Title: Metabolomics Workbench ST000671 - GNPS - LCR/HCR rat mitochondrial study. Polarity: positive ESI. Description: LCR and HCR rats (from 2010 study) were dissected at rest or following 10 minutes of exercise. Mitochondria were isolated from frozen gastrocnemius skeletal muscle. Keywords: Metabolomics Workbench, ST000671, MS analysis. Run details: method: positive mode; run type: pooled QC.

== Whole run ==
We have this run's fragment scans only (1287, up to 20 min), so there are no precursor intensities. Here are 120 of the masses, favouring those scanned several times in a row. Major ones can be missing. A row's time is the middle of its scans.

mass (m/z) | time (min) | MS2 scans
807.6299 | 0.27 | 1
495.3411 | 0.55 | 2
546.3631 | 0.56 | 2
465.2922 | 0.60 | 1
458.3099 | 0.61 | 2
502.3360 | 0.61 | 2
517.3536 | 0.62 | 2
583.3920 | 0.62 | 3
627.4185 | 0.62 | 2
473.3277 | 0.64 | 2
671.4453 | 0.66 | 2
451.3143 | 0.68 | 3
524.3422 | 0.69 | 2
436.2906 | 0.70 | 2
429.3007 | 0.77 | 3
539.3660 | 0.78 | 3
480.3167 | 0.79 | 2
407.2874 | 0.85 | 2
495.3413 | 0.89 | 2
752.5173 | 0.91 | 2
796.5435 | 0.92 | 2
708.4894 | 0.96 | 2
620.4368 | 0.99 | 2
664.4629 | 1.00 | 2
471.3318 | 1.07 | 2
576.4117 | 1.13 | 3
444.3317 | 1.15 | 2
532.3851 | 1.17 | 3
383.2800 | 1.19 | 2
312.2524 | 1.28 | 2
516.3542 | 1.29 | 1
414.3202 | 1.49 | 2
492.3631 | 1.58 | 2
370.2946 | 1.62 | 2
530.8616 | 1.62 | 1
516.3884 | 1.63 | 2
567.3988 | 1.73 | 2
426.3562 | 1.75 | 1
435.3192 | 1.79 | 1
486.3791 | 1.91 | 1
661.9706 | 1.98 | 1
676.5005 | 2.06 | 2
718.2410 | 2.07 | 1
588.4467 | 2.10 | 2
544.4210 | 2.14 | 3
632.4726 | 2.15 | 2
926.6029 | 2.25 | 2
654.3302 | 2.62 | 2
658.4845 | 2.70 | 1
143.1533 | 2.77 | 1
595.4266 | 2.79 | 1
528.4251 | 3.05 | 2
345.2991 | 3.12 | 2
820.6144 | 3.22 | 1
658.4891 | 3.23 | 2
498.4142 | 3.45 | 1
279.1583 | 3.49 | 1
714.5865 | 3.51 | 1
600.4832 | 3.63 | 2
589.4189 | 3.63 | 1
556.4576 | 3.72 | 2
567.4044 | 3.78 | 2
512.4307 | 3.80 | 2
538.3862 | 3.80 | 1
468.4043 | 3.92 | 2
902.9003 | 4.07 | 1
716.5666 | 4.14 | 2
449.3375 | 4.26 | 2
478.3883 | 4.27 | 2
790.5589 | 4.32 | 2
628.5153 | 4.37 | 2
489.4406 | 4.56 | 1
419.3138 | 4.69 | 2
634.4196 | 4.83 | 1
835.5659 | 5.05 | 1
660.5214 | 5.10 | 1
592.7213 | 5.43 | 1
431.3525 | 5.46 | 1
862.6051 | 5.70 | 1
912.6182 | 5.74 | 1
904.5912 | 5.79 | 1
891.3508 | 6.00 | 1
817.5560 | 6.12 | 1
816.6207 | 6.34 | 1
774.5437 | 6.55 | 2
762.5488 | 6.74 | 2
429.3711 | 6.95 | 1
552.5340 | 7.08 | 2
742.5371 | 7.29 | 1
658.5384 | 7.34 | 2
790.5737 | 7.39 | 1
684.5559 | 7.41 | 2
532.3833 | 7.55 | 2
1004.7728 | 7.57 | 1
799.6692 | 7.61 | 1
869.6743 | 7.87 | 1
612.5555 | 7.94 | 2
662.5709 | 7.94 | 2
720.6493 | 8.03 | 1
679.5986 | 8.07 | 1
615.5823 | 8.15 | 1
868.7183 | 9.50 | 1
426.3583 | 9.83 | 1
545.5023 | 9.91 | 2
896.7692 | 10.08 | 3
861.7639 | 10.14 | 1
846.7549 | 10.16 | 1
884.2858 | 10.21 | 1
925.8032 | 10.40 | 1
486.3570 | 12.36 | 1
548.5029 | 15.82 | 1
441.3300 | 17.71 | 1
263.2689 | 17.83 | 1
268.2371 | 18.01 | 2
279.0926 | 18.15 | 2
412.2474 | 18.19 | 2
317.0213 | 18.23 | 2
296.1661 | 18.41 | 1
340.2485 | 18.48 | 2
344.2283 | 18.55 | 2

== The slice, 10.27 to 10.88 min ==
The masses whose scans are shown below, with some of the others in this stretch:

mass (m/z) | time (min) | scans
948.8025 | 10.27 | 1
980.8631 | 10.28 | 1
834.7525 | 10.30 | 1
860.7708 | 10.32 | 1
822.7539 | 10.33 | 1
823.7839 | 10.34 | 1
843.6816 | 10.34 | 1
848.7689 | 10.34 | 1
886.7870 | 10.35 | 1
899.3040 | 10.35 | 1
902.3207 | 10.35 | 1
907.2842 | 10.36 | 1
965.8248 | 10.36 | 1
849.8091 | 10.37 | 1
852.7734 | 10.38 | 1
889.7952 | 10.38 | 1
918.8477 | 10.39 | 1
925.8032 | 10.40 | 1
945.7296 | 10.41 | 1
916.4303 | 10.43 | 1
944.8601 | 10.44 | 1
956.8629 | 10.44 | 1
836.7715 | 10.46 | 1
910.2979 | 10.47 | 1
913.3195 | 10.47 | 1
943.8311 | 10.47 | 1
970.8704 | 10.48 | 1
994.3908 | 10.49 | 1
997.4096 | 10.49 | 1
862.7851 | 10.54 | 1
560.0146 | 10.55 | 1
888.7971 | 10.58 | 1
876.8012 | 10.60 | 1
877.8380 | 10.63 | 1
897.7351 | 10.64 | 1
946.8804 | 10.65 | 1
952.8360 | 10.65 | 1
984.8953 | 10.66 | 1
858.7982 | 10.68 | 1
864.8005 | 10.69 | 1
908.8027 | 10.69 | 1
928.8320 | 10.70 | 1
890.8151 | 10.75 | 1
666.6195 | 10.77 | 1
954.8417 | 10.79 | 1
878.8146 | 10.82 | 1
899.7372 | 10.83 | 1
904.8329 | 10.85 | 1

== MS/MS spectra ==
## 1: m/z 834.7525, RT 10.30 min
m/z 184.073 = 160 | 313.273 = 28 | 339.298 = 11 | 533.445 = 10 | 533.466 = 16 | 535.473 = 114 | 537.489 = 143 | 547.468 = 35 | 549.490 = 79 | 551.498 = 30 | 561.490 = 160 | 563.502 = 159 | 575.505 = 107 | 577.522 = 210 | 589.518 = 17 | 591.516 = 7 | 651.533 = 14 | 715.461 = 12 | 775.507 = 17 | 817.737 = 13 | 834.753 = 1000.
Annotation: [M+NH4]+ of TG 49:2, C52H96O6 (rule-based lipid annotation). Sum composition; the individual chains are not resolved.
Peak assignments:
- 313.273 C19H37O3+
- 535.473 C34H63O4+
- 537.489 C34H65O4+
- 549.490 C35H65O4+
- 561.490 C36H65O4+
- 563.502 C36H67O4+
- 575.505 C37H67O4+
- 577.522 C37H69O4+
- 589.518 C38H69O4+
- 834.753 precursor

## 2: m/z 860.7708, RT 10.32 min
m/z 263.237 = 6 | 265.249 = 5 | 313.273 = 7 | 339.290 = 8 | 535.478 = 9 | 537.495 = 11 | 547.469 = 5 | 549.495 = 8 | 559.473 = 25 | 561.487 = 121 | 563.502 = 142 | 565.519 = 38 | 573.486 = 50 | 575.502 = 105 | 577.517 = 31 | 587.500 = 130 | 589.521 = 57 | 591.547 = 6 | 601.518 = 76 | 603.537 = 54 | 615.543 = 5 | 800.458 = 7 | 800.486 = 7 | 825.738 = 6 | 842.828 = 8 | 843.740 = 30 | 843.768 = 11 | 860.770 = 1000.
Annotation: triacylglycerol; TG 51:3; C54H98O6; [M+NH4]+. Only the total of carbons and double bonds is known.
Peak assignments:
- 263.237 C18H31O+
- 313.273 C19H37O3+
- 339.290 C21H39O3+
- 559.473 C36H63O4+
- 561.487 C36H65O4+
- 563.502 C36H67O4+
- 565.519 C36H69O4+
- 573.486 C37H65O4+
- 575.502 C37H67O4+
- 577.517 C37H69O4+
- 589.521 C38H69O4+
- 601.518 C39H69O4+
- 603.537 C39H71O4+
- 825.738 C54H97O5+
- 843.740 C54H99O6+
- 860.770 precursor

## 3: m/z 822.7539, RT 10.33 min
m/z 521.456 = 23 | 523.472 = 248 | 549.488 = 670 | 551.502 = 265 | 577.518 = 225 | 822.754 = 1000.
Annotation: triacylglycerol; TG 48:1; C51H96O6; [M+NH4]+. Sum composition; the individual chains are not resolved.
Peak assignments:
- 523.472 C33H63O4+
- 549.488 C35H65O4+
- 551.502 C35H67O4+
- 577.518 C37H69O4+
- 822.754 precursor

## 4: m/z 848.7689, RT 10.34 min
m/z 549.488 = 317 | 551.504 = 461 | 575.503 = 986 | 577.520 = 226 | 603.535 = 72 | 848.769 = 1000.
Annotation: [M+NH4]+ of TG 50:2, C53H98O6 (rule-based lipid annotation). Only the total of carbons and double bonds is known.
Peak assignments:
- 549.488 C35H65O4+
- 551.504 C35H67O4+
- 575.503 C37H67O4+
- 577.520 C37H69O4+
- 603.535 C39H71O4+
- 848.769 precursor

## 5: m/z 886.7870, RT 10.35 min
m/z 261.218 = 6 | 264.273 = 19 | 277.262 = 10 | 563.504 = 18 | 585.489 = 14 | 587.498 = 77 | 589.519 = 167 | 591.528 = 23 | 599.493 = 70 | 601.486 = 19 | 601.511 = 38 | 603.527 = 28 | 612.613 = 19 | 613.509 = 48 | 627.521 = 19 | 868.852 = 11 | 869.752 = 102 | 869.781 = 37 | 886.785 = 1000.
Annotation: Composition C56H104NO6+; not identified further. Likely class: Glycerolipids.
Peak assignments:
- 563.504 C36H67O4+
- 585.489 C38H65O4+
- 589.519 C38H69O4+
- 599.493 C38H65NO4+•
- 601.486 C38H65O5+
- 613.509 C39H67NO4+•
- 627.521 C40H69NO4+•
- 869.781 C56H103NO5+•
- 886.785 precursor

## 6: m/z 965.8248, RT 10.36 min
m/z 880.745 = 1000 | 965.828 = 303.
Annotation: Tentative composition C61H109N2O6+. This ion alone may not settle the call.

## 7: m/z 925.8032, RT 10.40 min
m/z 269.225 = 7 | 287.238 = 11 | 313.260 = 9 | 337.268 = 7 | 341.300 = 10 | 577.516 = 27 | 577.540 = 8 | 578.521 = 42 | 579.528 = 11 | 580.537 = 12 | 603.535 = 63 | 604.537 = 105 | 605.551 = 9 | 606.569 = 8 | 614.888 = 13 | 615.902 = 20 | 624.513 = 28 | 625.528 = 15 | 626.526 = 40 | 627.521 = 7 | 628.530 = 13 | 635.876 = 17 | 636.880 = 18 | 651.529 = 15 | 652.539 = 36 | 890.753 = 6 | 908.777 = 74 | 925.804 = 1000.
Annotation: Composition C59H106NO6+; not identified further. What was isolated is the M+1 isotope of that ion.

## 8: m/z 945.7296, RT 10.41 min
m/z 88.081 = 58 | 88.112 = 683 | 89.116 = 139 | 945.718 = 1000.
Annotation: Tentative composition C59H102KO6+. This ion alone may not settle the call.

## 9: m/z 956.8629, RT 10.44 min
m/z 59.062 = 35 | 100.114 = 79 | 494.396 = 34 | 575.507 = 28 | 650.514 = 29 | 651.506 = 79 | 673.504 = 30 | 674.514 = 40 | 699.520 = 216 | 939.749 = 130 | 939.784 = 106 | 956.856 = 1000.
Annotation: Tentative composition C61H114NO6+.

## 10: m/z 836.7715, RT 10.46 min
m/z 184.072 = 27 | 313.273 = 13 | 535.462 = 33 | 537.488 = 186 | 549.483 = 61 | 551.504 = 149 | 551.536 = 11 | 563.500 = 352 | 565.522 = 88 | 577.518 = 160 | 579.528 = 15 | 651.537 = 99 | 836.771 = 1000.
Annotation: Level 3: TG 49:1 | C52H98O6 | [M+NH4]+. Only the total of carbons and double bonds is known.
Peak assignments:
- 537.488 C34H65O4+
- 551.504 C35H67O4+
- 563.500 C36H67O4+
- 565.522 C36H69O4+
- 577.518 C37H69O4+
- 836.771 precursor

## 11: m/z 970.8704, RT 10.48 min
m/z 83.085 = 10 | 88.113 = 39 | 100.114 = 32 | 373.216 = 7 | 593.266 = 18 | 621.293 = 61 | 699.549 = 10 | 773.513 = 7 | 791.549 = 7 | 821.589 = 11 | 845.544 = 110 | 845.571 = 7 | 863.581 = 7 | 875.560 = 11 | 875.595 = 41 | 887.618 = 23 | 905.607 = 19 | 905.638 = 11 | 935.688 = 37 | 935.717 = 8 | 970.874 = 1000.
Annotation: Low-mass fragments fit 88.113 C5H14N+, 83.085 C6H11+.

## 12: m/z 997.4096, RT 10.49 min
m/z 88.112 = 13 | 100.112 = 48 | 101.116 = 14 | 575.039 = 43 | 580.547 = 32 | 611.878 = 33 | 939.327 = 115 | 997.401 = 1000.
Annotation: Low-mass fragments fit 100.112 C6H14N+, 88.112 C5H14N+.

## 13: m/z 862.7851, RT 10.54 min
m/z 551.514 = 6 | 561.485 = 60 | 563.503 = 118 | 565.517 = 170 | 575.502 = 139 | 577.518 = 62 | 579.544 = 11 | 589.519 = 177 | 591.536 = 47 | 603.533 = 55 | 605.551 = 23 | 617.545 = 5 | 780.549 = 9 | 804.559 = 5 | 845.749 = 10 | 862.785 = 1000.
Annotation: triacylglycerol; TG 51:2; C54H100O6; [M+NH4]+. Sum composition; the individual chains are not resolved.
Peak assignments:
- 561.485 C36H65O4+
- 563.503 C36H67O4+
- 565.517 C36H69O4+
- 575.502 C37H67O4+
- 577.518 C37H69O4+
- 589.519 C38H69O4+
- 591.536 C38H71O4+
- 603.533 C39H71O4+
- 605.551 C39H73O4+
- 862.785 precursor

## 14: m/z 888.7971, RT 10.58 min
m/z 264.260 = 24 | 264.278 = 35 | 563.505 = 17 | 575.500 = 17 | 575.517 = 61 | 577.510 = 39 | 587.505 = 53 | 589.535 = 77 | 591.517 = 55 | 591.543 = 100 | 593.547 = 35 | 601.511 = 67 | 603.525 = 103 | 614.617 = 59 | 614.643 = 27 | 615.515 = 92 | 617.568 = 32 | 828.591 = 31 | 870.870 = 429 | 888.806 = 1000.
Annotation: Tentative composition C56H106NO6+.

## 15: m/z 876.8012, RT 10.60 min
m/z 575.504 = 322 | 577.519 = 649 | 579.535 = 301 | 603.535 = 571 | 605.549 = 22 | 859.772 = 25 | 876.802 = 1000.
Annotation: [M+NH4]+ of TG 52:2, C55H102O6 (rule-based lipid annotation).
Peak assignments:
- 575.504 C37H67O4+
- 577.519 C37H69O4+
- 579.535 C37H71O4+
- 603.535 C39H71O4+
- 876.802 precursor

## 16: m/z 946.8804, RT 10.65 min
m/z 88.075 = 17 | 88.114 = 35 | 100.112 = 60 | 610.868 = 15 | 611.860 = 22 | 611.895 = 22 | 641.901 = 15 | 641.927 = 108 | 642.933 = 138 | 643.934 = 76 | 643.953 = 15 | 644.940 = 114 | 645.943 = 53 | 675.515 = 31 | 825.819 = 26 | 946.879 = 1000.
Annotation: Low-mass fragments fit 100.112 C6H14N+, 88.075 C4H10NO+.

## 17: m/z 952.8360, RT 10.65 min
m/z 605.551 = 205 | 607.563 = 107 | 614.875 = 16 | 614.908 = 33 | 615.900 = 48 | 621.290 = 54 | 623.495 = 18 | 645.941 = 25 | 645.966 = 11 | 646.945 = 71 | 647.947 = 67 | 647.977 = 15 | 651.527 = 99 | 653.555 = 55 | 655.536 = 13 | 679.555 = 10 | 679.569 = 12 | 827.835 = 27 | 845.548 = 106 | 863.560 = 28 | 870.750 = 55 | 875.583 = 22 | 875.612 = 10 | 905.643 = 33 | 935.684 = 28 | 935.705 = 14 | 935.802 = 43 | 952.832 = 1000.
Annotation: Composition C61H110NO6+; not identified further. Likely class: Glycerolipids.
Peak assignments:
- 605.551 C39H73O4+
- 607.563 C39H75O4+
- 651.527 C42H69NO4+•
- 679.569 C45H75O4+
- 827.835 C60H107+
- 870.750 C59H98O4+•
- 935.802 C61H107O6+
- 952.832 precursor

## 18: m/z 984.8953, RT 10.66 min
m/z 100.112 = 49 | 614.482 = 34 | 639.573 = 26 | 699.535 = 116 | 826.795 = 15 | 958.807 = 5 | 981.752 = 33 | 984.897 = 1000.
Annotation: Tentative composition C63H118NO6+.

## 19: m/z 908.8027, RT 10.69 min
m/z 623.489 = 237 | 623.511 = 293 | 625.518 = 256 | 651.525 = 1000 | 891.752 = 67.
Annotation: Tentative composition C59H106NO5+.
Peak assignments:
- 623.489 C40H65NO4+•
- 625.518 C41H69O4+
- 651.525 C42H69NO4+•

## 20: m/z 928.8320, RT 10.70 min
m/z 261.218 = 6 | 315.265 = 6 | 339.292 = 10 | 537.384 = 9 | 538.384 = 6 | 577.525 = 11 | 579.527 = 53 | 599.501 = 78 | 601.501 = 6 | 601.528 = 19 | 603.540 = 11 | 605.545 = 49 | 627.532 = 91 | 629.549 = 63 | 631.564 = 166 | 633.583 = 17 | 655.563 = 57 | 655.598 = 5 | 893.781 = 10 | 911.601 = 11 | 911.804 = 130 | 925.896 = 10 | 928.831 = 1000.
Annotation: triacylglycerol; TG 56:4; C59H106O6; [M+NH4]+.
Peak assignments:
- 599.501 C39H67O4+
- 627.532 C41H71O4+
- 629.549 C41H73O4+
- 631.564 C41H75O4+
- 633.583 C41H77O4+
- 655.563 C43H75O4+
- 911.804 C59H107O6+
- 928.831 precursor

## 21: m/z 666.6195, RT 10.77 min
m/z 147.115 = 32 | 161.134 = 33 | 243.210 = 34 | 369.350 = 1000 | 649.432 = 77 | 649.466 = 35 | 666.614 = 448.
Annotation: Fragments are those of a cholesteryl ester. Mass fits CE 18:2, C45H76O2, as [M+NH4]+. The chain is known only by its carbons and double bonds.
Peak assignments:
- 369.350 C27H45+
- 666.614 precursor

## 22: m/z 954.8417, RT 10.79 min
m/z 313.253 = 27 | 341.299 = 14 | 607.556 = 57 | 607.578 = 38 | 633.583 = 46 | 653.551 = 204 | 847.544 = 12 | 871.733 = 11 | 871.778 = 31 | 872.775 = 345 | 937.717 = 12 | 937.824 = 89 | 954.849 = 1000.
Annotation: Composition C61H112NO6+; not identified further. Likely class: Glycerolipids.
Peak assignments:
- 313.253 C22H33O+
- 633.583 C41H77O4+
- 653.551 C43H73O4+
- 871.778 C56H103O6+
- 872.775 C55H102NO6+
- 937.824 C61H109O6+
- 954.849 precursor

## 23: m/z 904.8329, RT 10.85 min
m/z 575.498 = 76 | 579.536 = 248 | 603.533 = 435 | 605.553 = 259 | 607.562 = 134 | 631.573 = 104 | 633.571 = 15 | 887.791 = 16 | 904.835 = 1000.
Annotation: Composition C57H110NO6+; not identified further. Likely class: Glycerolipids.
Peak assignments:
- 579.536 C37H71O4+
- 603.533 C39H71O4+
- 605.553 C39H73O4+
- 904.835 precursor

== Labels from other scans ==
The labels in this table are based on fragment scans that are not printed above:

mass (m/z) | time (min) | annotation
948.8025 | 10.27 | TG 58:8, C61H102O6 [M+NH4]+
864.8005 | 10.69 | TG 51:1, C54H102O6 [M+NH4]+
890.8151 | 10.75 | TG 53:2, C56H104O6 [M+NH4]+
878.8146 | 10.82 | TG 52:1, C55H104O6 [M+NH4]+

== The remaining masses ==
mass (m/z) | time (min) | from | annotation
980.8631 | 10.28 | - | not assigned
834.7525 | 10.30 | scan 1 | TG 49:2, C52H96O6 [M+NH4]+
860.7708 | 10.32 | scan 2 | TG 51:3, C54H98O6 [M+NH4]+
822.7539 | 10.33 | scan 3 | TG 48:1, C51H96O6 [M+NH4]+
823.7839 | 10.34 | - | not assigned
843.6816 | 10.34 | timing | probably [M+K]+ of the molecule that gives 822.7539 (TG 48:1)
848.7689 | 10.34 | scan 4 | TG 50:2, C53H98O6 [M+NH4]+
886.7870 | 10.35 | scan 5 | C56H104NO6+
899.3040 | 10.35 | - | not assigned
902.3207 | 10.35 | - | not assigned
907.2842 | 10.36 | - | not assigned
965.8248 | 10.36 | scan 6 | tentatively C61H109N2O6+
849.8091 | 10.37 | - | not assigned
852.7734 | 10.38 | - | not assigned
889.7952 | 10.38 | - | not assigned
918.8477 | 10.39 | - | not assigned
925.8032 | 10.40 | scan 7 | perhaps an isotope peak of C59H106NO6+
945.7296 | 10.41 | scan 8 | tentatively C59H102KO6+
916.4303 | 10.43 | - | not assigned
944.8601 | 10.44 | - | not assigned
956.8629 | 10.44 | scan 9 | tentatively C61H114NO6+
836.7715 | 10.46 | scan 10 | TG 49:1, C52H98O6 [M+NH4]+
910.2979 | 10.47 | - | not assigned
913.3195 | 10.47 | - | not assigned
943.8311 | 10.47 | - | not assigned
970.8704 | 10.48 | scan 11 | not assigned
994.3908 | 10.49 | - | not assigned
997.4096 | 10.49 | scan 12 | not assigned
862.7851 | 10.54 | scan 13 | TG 51:2, C54H100O6 [M+NH4]+
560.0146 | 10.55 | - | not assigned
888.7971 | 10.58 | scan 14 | tentatively C56H106NO6+
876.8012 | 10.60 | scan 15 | TG 52:2, C55H102O6 [M+NH4]+
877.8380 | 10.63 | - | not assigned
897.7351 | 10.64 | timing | probably [M+K]+ of the molecule that gives 876.8012 (TG 52:2)
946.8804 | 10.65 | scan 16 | not assigned
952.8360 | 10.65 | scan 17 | C61H110NO6+
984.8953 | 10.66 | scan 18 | tentatively C63H118NO6+
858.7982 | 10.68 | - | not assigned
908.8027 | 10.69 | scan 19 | tentatively C59H106NO5+
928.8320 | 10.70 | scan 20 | TG 56:4, C59H106O6 [M+NH4]+
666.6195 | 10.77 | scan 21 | CE 18:2, C45H76O2 [M+NH4]+
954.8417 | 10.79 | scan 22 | C61H112NO6+
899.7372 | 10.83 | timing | probably [M+K]+ of the molecule that gives 878.8146 (TG 52:1)
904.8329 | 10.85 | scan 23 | C57H110NO6+

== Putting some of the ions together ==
- At 10.33 min, 2 masses probably come from one molecule, TG 48:1 (C51H96O6): 822.7539 [M+NH4]+ and 843.6816 [M+K]+.
- At 10.60 min, 2 masses probably come from one molecule, TG 52:2 (C55H102O6): 876.8012 [M+NH4]+ and 897.7351 [M+K]+.
- At 10.82 min, 2 masses probably come from one molecule, TG 52:1 (C55H104O6): 878.8146 [M+NH4]+ and 899.7372 [M+K]+.